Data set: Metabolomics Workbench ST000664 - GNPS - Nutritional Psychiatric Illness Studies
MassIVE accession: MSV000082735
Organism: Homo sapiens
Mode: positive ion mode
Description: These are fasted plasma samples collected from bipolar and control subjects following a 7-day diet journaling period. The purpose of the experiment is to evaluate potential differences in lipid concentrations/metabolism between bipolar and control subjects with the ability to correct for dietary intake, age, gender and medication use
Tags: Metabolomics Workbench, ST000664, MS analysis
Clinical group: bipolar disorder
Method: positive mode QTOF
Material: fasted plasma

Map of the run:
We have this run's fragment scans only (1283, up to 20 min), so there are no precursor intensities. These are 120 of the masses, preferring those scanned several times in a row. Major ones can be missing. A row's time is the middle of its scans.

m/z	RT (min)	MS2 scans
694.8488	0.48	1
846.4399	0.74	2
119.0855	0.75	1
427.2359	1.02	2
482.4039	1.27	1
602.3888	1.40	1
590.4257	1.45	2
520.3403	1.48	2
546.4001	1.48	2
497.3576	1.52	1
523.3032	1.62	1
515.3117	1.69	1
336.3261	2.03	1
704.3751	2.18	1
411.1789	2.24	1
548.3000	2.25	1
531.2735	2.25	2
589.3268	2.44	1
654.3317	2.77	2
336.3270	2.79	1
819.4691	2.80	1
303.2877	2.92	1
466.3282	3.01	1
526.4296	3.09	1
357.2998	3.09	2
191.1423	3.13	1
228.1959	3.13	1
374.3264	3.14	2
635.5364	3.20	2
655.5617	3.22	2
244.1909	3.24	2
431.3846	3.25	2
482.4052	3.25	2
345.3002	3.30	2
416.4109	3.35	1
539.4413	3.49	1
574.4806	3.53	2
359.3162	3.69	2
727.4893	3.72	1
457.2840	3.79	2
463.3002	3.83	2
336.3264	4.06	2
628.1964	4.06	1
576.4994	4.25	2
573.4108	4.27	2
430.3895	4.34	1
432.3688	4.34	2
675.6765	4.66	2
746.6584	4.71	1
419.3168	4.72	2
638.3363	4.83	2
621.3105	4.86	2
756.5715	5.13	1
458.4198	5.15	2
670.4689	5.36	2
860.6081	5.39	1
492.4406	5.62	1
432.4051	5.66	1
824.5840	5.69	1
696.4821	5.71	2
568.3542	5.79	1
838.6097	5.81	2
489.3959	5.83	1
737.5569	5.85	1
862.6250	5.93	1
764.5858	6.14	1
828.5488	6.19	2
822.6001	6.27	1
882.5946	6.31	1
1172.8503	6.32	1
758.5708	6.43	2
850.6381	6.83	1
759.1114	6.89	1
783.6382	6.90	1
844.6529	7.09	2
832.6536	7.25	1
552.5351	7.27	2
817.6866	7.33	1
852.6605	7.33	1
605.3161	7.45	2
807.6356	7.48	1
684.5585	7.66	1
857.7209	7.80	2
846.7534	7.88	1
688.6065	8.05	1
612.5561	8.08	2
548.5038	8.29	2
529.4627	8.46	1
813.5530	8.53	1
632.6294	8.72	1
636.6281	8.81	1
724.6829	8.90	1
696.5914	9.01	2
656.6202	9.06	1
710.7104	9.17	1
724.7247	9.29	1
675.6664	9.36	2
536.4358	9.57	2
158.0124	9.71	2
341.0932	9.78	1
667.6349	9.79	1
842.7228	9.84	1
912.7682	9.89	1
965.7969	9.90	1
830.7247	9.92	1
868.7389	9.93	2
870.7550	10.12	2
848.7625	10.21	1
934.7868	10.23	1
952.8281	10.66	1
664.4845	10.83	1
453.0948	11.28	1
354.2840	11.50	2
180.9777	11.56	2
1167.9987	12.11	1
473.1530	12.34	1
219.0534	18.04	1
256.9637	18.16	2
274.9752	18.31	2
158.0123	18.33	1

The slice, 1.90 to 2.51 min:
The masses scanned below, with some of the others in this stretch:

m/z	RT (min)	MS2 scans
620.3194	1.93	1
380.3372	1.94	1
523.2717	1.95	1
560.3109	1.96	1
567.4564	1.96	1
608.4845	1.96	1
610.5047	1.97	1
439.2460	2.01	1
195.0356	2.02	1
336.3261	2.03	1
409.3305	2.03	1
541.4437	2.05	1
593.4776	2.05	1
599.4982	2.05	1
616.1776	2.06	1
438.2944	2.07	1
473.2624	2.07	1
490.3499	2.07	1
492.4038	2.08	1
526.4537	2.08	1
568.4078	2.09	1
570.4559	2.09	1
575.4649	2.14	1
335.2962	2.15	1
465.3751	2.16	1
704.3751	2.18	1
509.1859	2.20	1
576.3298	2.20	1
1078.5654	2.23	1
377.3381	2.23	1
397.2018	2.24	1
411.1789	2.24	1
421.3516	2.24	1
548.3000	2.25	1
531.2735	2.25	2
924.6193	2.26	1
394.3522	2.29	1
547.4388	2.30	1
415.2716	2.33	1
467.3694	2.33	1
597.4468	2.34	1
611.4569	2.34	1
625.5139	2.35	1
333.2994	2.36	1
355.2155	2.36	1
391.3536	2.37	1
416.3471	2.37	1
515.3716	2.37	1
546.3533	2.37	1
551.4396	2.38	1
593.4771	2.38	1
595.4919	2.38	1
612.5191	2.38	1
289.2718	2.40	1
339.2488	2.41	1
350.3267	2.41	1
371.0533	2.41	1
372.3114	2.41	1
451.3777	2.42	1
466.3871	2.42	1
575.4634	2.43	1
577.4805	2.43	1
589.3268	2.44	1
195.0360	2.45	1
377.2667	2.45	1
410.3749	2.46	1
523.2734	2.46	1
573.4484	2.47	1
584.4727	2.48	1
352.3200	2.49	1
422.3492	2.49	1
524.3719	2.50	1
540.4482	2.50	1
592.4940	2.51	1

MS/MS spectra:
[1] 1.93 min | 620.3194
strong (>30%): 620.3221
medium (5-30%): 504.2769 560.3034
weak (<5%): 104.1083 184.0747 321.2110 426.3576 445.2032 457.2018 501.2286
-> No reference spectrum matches. Candidate ion formulas, none certain: C29H51NO11P+ 0.21. Neutral losses: C2H4O2 to 560.3034. Fragments with one fitting formula: 104.1083 C5H14NO+. Possible markers: 104.1083 (choline).

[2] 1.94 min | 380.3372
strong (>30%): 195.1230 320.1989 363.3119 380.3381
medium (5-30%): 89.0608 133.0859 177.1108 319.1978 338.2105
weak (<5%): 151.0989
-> Likely 3,6,9,12-Tetraoxatetracosan-1-ol, CCCCCCCCCCCCOCCOCCOCCOCCO or a close isomer (C20H42O5, [M+NH4]+). (p = 0.76). Likely class: Organooxygen compounds.
Peak formulas, by exact mass: 380.3381 C20H46NO5+ (precursor); 363.3119 C20H43O5+; 195.1230 C8H19O5+

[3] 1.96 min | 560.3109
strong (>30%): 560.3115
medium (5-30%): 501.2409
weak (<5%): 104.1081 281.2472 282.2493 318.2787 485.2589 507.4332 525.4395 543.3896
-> Tentatively the lipid LPC 18:1 (C26H52NO7P, [M+K]+). This scan alone may not settle the call. (p = 0.69).
Peak formulas, by exact mass: 560.3115 C26H52KNO7P+ (precursor); 501.2409 C23H43KO7P+; 318.2787 C21H36NO+; 281.2472 C18H33O2+; 104.1081 C5H14NO+

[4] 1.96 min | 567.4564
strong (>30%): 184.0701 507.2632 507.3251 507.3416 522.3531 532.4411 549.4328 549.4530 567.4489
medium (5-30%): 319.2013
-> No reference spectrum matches. Formula: undetermined.

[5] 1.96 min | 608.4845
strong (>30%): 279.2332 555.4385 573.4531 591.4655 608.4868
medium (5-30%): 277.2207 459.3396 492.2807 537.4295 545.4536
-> C36H66NO6+; most likely C36H62O6 as [M+NH4]+. No structure assigned. (p = 0.85).
Peak formulas, by exact mass: 608.4868 C36H66NO6+ (precursor); 591.4655 C36H63O6+; 573.4531 C36H61O5+; 555.4385 C36H59O4+; 537.4295 C36H57O3+; 279.2332 C18H31O2+

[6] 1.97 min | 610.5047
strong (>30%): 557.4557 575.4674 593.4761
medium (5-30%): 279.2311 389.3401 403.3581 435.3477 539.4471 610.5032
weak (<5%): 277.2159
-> C36H68NO6+; most likely C36H64O6 as [M+NH4]+. No structure assigned. (p = 0.98).
Peak formulas, by exact mass: 610.5032 C36H68NO6+ (precursor); 593.4761 C36H65O6+; 575.4674 C36H63O5+; 557.4557 C36H61O4+; 539.4471 C36H59O3+; 435.3477 C27H47O4+; 403.3581 C27H47O2+; 389.3401 C26H45O2+; 279.2311 C18H31O2+

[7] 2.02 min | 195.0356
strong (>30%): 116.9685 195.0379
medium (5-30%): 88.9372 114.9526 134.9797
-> Reads as inorganic or metal-containing ion. (p = 0.80)

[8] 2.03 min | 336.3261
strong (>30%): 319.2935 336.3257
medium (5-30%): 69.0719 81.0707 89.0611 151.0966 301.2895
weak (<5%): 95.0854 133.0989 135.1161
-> Tentative composition C22H42NO+.

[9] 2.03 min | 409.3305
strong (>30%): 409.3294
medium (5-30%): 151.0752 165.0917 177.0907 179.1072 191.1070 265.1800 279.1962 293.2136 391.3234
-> Tentative composition C25H45O4+. This scan alone may not settle the call. (p = 0.78).
Peak formulas, by exact mass: 409.3294 C25H45O4+ (precursor); 391.3234 C25H43O3+; 293.2136 C18H29O3+; 279.1962 C17H27O3+; 265.1800 C16H25O3+; 191.1070 C12H15O2+; 179.1072 C11H15O2+; 177.0907 C11H13O2+; 165.0917 C10H13O2+; 151.0752 C9H11O2+

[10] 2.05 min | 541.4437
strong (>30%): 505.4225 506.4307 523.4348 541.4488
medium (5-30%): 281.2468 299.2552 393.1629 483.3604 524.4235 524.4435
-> Tentative composition C32H61O6+. This scan alone may not settle the call.

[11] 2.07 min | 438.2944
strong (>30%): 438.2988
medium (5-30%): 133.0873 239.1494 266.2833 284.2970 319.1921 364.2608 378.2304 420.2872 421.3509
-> Tentative composition C21H45NO6P+. (p = 0.53).
Peak formulas, by exact mass: 438.2988 C21H45NO6P+ (precursor); 420.2872 C21H43NO5P+; 364.2608 C18H39NO4P+; 284.2970 C18H38NO+; 266.2833 C18H36N+

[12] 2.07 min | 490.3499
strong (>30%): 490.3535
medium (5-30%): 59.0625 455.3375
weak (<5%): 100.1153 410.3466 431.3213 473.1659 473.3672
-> Tentative composition C24H53KNO6+. This ion alone may not settle the call.

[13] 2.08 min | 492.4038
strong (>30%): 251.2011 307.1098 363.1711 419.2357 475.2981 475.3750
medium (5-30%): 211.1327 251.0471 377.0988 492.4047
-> Tentative composition C30H54NO4+. The call may need more than this one scan.

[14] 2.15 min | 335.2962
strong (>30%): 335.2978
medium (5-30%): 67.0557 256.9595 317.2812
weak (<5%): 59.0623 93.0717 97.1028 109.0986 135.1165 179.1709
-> Tentative composition C22H39O2+.

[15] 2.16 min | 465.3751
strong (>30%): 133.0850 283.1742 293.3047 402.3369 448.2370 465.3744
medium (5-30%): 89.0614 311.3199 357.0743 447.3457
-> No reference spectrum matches. Formula: undetermined. Fragments with one fitting formula: 89.0614 C4H9O2+. Possible markers: 89.0614 (polyethylene glycol unit).

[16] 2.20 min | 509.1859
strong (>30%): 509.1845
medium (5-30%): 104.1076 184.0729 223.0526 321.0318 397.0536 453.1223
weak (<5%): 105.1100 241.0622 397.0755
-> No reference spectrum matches. Formula: undetermined. Neutral losses: C4H8 to 453.1223. Fragments with one fitting formula: 104.1076 C5H14NO+. Possible markers: 104.1076 (choline).

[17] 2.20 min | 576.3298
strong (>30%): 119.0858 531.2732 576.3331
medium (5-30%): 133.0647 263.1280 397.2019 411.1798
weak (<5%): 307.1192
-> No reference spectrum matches. Candidate ion formulas, none certain: C28H51NO9P+ 0.34; C35H46NO6+ 0.12. Neutral losses: C2H7N to 531.2732. Fragments with one fitting formula: 119.0858 C9H11+.

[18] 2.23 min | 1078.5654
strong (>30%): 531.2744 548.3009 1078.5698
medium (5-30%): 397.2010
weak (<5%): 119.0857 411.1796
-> Tentative composition C66H80NO12+. This ion alone may not settle the call. Some main peaks are unassigned, so the spectrum may be mixed.

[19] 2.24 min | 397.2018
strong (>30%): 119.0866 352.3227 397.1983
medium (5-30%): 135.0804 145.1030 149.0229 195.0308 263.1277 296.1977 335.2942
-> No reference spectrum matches. Formula: undetermined. Fragments with one fitting formula: 145.1030 C11H13+, 119.0866 C9H11+.

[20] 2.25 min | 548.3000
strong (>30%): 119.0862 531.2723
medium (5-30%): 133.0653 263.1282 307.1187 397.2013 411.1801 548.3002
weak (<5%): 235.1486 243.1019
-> C33H42NO6+; most likely C33H38O6 as [M+NH4]+. No structure assigned. (p = 0.90).
Peak formulas, by exact mass: 548.3002 C33H42NO6+ (precursor); 531.2723 C33H39O6+; 411.1801 C24H27O6+; 397.2013 C24H29O5+; 307.1187 C16H19O6+; 263.1282 C15H19O4+; 235.1486 C18H19+; 133.0653 C9H9O+; 119.0862 C9H11+

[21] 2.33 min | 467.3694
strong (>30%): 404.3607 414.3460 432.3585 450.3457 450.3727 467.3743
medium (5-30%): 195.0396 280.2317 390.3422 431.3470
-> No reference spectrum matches. Formula: undetermined. Neutral losses: NH3 to 450.3457.

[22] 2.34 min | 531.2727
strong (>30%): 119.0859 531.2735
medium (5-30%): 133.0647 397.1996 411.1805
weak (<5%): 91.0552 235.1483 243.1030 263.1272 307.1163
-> Elutes with scan 20, and the two masses fit one molecule, C33H38O6, as [M+NH4]+ there and [M+H]+ here. That would make the ion C33H39O6+.
Peak formulas, by exact mass: 531.2735 C33H39O6+ (precursor); 411.1805 C24H27O6+; 307.1163 C16H19O6+; 263.1272 C15H19O4+; 243.1030 C15H15O3+; 235.1483 C18H19+; 133.0647 C9H9O+; 119.0859 C9H11+

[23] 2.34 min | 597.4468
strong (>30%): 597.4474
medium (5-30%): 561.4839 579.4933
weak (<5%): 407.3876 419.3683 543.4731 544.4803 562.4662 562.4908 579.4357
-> Tentative composition C36H62NaO5+. This ion alone may not settle the call.

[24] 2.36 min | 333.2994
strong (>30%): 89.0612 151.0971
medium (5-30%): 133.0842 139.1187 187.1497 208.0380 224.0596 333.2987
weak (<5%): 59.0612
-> C19H41O4+; most likely C19H40O4 as [M+H]+. No structure assigned. (p = 0.80). Likely class: Organooxygen compounds. This scan alone may not settle the call.
Peak formulas, by exact mass: 333.2987 C19H41O4+ (precursor); 151.0971 C6H15O4+
Possible structures for C19H40O4 [M+H]+ (probability): 2-[2-(2-tridecoxyethoxy)ethoxy]ethanol, CCCCCCCCCCCCCOCCOCCOCCO 35%; 2-[2-[2-(2-pentyloctoxy)ethoxy]ethoxy]ethanol, CCCCCCC(CCCCC)COCCOCCOCCO 3%; 2-[2-(2-tridecan-6-yloxyethoxy)ethoxy]ethanol, CCCCCCCC(CCCCC)OCCOCCOCCO 3%; 2-[2-(2-tridecan-2-yloxyethoxy)ethoxy]ethanol, CCCCCCCCCCCC(C)OCCOCCOCCO 3%; other 56%

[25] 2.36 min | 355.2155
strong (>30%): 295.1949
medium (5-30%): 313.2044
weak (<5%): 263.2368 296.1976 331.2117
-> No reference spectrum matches. Formula: undetermined. Neutral losses: C2H2O to 313.2044, C2H4O2 to 295.1949.

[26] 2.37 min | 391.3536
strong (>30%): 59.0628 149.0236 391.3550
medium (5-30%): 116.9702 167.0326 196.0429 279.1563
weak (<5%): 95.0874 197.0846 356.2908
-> Ion formula C21H47N2O4+; adduct and structure open. This ion alone may not settle the call.

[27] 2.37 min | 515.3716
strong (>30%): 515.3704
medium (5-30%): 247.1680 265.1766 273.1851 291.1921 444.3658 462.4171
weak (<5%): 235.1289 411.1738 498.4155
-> Tentative composition C30H52NaO5+. This scan alone may not settle the call. (p = 0.73).
Peak formulas, by exact mass: 515.3704 C30H52NaO5+ (precursor); 291.1921 C16H28NaO3+; 265.1766 C14H26NaO3+; 247.1680 C14H24NaO2+

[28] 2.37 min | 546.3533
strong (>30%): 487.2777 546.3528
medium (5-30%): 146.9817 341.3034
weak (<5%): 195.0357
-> Likely the lipid LPC 18:0 (C26H54NO7P, [M+Na]+). (p = 0.74).
Peak formulas, by exact mass: 546.3528 C26H54NNaO7P+ (precursor); 487.2777 C23H45NaO7P+; 341.3034 C21H41O3+; 146.9817 C2H5NaO4P+

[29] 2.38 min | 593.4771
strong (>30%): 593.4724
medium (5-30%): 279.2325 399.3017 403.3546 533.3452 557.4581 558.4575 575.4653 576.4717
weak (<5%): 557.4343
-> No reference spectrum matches. Formula: undetermined. Neutral losses: H2O to 575.4653, 2 H2O to 557.4581.

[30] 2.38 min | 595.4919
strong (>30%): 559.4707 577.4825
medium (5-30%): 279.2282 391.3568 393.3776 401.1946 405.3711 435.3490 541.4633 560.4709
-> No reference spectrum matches. Formula: undetermined. Neutral losses: H2O to 577.4825, 2 H2O to 559.4707.

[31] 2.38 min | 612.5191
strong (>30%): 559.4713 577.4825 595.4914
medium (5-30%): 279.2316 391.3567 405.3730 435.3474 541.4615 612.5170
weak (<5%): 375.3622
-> C36H70NO6+; most likely C36H66O6 as [M+NH4]+. No structure assigned. (p = 0.86).
Peak formulas, by exact mass: 612.5170 C36H70NO6+ (precursor); 595.4914 C36H67O6+; 577.4825 C36H65O5+; 559.4713 C36H63O4+; 541.4615 C36H61O3+; 405.3730 C27H49O2+; 391.3567 C26H47O2+; 375.3622 C26H47O+; 279.2316 C18H31O2+

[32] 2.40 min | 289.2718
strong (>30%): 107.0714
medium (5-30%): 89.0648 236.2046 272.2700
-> Tentative composition C17H37O3+. This scan alone may not settle the call. (p = 0.64).
Peak formulas, by exact mass: 107.0714 C4H11O3+

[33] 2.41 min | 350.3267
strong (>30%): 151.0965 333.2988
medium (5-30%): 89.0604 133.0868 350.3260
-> Appears at about the same time as scan 24, and together they fit one molecule, C19H40O4, as [M+H]+ there and [M+NH4]+ here. Tentatively 2-[2-(2-tridecoxyethoxy)ethoxy]ethanol, CCCCCCCCCCCCCOCCOCCOCCO or a related isomer (C19H40O4, [M+NH4]+). (p = 0.51). Likely class: Organooxygen compounds.
Peak formulas, by exact mass: 350.3260 C19H44NO4+ (precursor); 333.2988 C19H41O4+; 151.0965 C6H15O4+

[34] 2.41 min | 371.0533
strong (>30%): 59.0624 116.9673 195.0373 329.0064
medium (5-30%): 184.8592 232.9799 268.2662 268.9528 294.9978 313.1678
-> Reads as metal adduct ion. (p = 0.78)

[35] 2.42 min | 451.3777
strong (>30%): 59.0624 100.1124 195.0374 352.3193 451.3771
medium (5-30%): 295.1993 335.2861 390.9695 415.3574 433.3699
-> Tentative composition C28H51O4+. This scan alone may not settle the call.

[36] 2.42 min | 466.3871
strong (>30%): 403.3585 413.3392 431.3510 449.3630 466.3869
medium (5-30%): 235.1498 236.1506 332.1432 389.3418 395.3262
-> Tentative composition C28H52NO4+. (p = 0.76).
Peak formulas, by exact mass: 466.3869 C28H52NO4+ (precursor); 449.3630 C28H49O4+; 431.3510 C28H47O3+; 403.3585 C27H47O2+; 389.3418 C26H45O2+; 235.1498 C18H19+
Possible structures for C28H48O4 [M+NH4]+ (probability): CC(C)CCCC(C)C1CCC2C(CC(=O)O)C(C3(C)CCC(O)CC3=O)CCC2(C)C1 14%; CC=CCC1C(CC)C=CC(CCCCCCCC(=O)O)C1CCCCCCCC(=O)O 3%; other 83%

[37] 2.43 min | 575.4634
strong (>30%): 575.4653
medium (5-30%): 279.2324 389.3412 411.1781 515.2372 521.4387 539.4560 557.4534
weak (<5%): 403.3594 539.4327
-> Tentative composition C36H63O5+. This scan alone may not settle the call.

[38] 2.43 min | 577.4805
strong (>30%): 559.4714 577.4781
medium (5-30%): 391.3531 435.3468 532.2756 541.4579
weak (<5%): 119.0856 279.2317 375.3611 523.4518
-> Appears at about the same time as scan 31, and together they fit one molecule, C36H66O6, as [M+NH4]+ there and [M+H-H2O]+ here. Without that clue: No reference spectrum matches. Formula: undetermined. Neutral losses: H2O to 559.4714, 3 H2O to 523.4518. Fragments with one fitting formula: 119.0856 C9H11+.

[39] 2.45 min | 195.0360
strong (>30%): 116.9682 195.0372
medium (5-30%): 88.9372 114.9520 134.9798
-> Reads as inorganic or metal-containing ion. (p = 0.80)

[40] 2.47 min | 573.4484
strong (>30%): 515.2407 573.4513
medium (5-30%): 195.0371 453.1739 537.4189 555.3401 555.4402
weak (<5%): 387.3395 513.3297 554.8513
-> Tentative composition C36H61O5+. This scan alone may not settle the call.

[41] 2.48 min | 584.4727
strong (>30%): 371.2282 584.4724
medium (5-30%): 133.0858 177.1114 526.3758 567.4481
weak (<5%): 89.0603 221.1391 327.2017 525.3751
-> Tentatively CCCCCCCCCCCCCCOCCOCCOCCOCCOCCOCCOCCOCCO or a related isomer (C30H62O9, [M+NH4]+). (p = 0.51).
Peak formulas, by exact mass: 584.4724 C30H66NO9+ (precursor); 567.4481 C30H63O9+; 371.2282 C16H35O9+; 327.2017 C14H31O8+; 177.1114 C8H17O4+; 133.0858 C6H13O3+; 89.0603 C4H9O2+
Possible structures for C30H62O9 [M+NH4]+ (probability): CCCCCCCCCCCCCCOCCOCCOCCOCCOCCOCCOCCOCCO 39%; CCCCCCCCCCCCC(C)OCCOCCOCCOCCOCCOCCOCCOCCO (in silico) 5%; other 56%

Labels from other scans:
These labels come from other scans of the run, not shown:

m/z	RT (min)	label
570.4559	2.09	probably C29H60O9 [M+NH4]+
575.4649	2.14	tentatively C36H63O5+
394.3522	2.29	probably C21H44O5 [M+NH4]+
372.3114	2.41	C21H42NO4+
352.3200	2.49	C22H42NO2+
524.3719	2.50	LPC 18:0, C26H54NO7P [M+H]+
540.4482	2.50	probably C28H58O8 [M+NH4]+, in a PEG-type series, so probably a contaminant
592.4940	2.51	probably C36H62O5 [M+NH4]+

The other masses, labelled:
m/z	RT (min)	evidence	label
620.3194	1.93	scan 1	not assigned
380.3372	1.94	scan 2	likely 3,6,9,12-Tetraoxatetracosan-1-ol or an isomer, C20H42O5 [M+NH4]+, usually a lab contaminant
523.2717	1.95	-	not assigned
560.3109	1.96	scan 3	tentatively LPC 18:1, C26H52NO7P [M+K]+
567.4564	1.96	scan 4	not assigned
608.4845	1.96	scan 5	probably C36H62O6 [M+NH4]+
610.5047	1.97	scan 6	probably C36H64O6 [M+NH4]+
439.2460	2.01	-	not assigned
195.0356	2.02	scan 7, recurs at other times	probably an inorganic or metal-containing ion (perhaps background, or a peak's tail)
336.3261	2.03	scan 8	tentatively C22H42NO+
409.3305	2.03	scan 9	tentatively C25H45O4+
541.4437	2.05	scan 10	tentatively C32H61O6+
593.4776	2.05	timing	probably [M+H]+ of the molecule that gives 610.5047 (C36H64O6)
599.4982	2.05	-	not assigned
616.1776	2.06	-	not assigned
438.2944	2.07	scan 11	tentatively C21H45NO6P+
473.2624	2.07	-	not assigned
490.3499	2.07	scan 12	tentatively C24H53KNO6+
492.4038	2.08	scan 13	tentatively C30H54NO4+
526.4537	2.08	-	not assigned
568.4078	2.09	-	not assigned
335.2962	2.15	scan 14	tentatively C22H39O2+
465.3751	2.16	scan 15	not assigned
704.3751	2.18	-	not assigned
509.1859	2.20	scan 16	not assigned
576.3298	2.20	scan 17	not assigned
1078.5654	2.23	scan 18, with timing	probably [2M+NH4]+ of the molecule that gives 548.3000 (C33H38O6)
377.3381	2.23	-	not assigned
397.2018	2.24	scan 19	not assigned
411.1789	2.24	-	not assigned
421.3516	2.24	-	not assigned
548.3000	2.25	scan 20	probably C33H38O6 [M+NH4]+
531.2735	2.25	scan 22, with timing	probably [M+H]+ of the molecule that gives 548.3000 (C33H38O6)
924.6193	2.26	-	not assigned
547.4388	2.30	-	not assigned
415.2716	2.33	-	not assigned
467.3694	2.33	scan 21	not assigned
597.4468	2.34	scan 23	tentatively C36H62NaO5+
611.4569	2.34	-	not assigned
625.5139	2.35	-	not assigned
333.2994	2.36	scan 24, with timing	probably [M+H]+ of the molecule that gives 350.3267 (tentatively 2-[2-(2-tridecoxyethoxy)ethoxy]ethanol or an isomer), usually a lab contaminant
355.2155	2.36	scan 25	not assigned
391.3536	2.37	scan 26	probably C21H47N2O4+
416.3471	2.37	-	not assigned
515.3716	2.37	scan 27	tentatively C30H52NaO5+
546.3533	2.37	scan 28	likely LPC 18:0, C26H54NO7P [M+Na]+
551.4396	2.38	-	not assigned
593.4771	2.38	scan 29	not assigned
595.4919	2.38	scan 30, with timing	probably [M+H]+ of the molecule that gives 612.5191 (C36H66O6)
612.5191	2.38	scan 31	probably C36H66O6 [M+NH4]+
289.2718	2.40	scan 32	tentatively C17H37O3+
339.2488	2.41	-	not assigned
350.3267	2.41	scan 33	tentatively 2-[2-(2-tridecoxyethoxy)ethoxy]ethanol or an isomer, C19H40O4 [M+NH4]+, usually a lab contaminant
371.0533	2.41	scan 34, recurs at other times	probably a metal adduct ion (perhaps background, or a peak's tail)
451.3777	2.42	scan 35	tentatively C28H51O4+
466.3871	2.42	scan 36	tentatively C28H52NO4+
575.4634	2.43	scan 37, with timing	probably [M+H]+ of the molecule that gives 592.4940 (C36H62O5)
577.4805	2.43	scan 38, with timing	probably [M+H-H2O]+ of the molecule that gives 612.5191 (C36H66O6)
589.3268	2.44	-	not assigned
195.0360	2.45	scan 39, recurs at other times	probably an inorganic or metal-containing ion (perhaps background, or a peak's tail)
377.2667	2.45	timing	probably [M+2Na-H]+ of the molecule that gives 350.3267 (tentatively 2-[2-(2-tridecoxyethoxy)ethoxy]ethanol or an isomer), usually a lab contaminant
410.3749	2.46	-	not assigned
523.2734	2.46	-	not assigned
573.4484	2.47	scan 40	tentatively C36H61O5+
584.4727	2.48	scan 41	tentatively CCCCCCCCCCCCCCOCCOCCOCCOCCOCCOCCOCCOCCO or an isomer, C30H62O9 [M+NH4]+, usually a lab contaminant
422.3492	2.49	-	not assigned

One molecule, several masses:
- At 1.97 min, 2 masses probably come from one molecule, C36H64O6: 610.5047 [M+NH4]+ and 593.4776 [M+H]+.
- At 2.25 min, 3 masses probably come from one molecule, C33H38O6: 548.3000 [M+NH4]+, 531.2735 [M+H]+ and 1078.5654 [2M+NH4]+.
- At 2.38 min, 3 masses probably come from one molecule, C36H66O6: 612.5191 [M+NH4]+, 595.4919 [M+H]+ and 577.4805 [M+H-H2O]+.
- At 2.41 min, 3 masses probably come from one molecule, tentatively 2-[2-(2-tridecoxyethoxy)ethoxy]ethanol or an isomer (C19H40O4), usually a lab contaminant: 350.3267 [M+NH4]+, 333.2994 [M+H]+ and 377.2667 [M+2Na-H]+.
- At 2.51 min, 2 masses probably come from one molecule, C36H62O5: 592.4940 [M+NH4]+ and 575.4634 [M+H]+.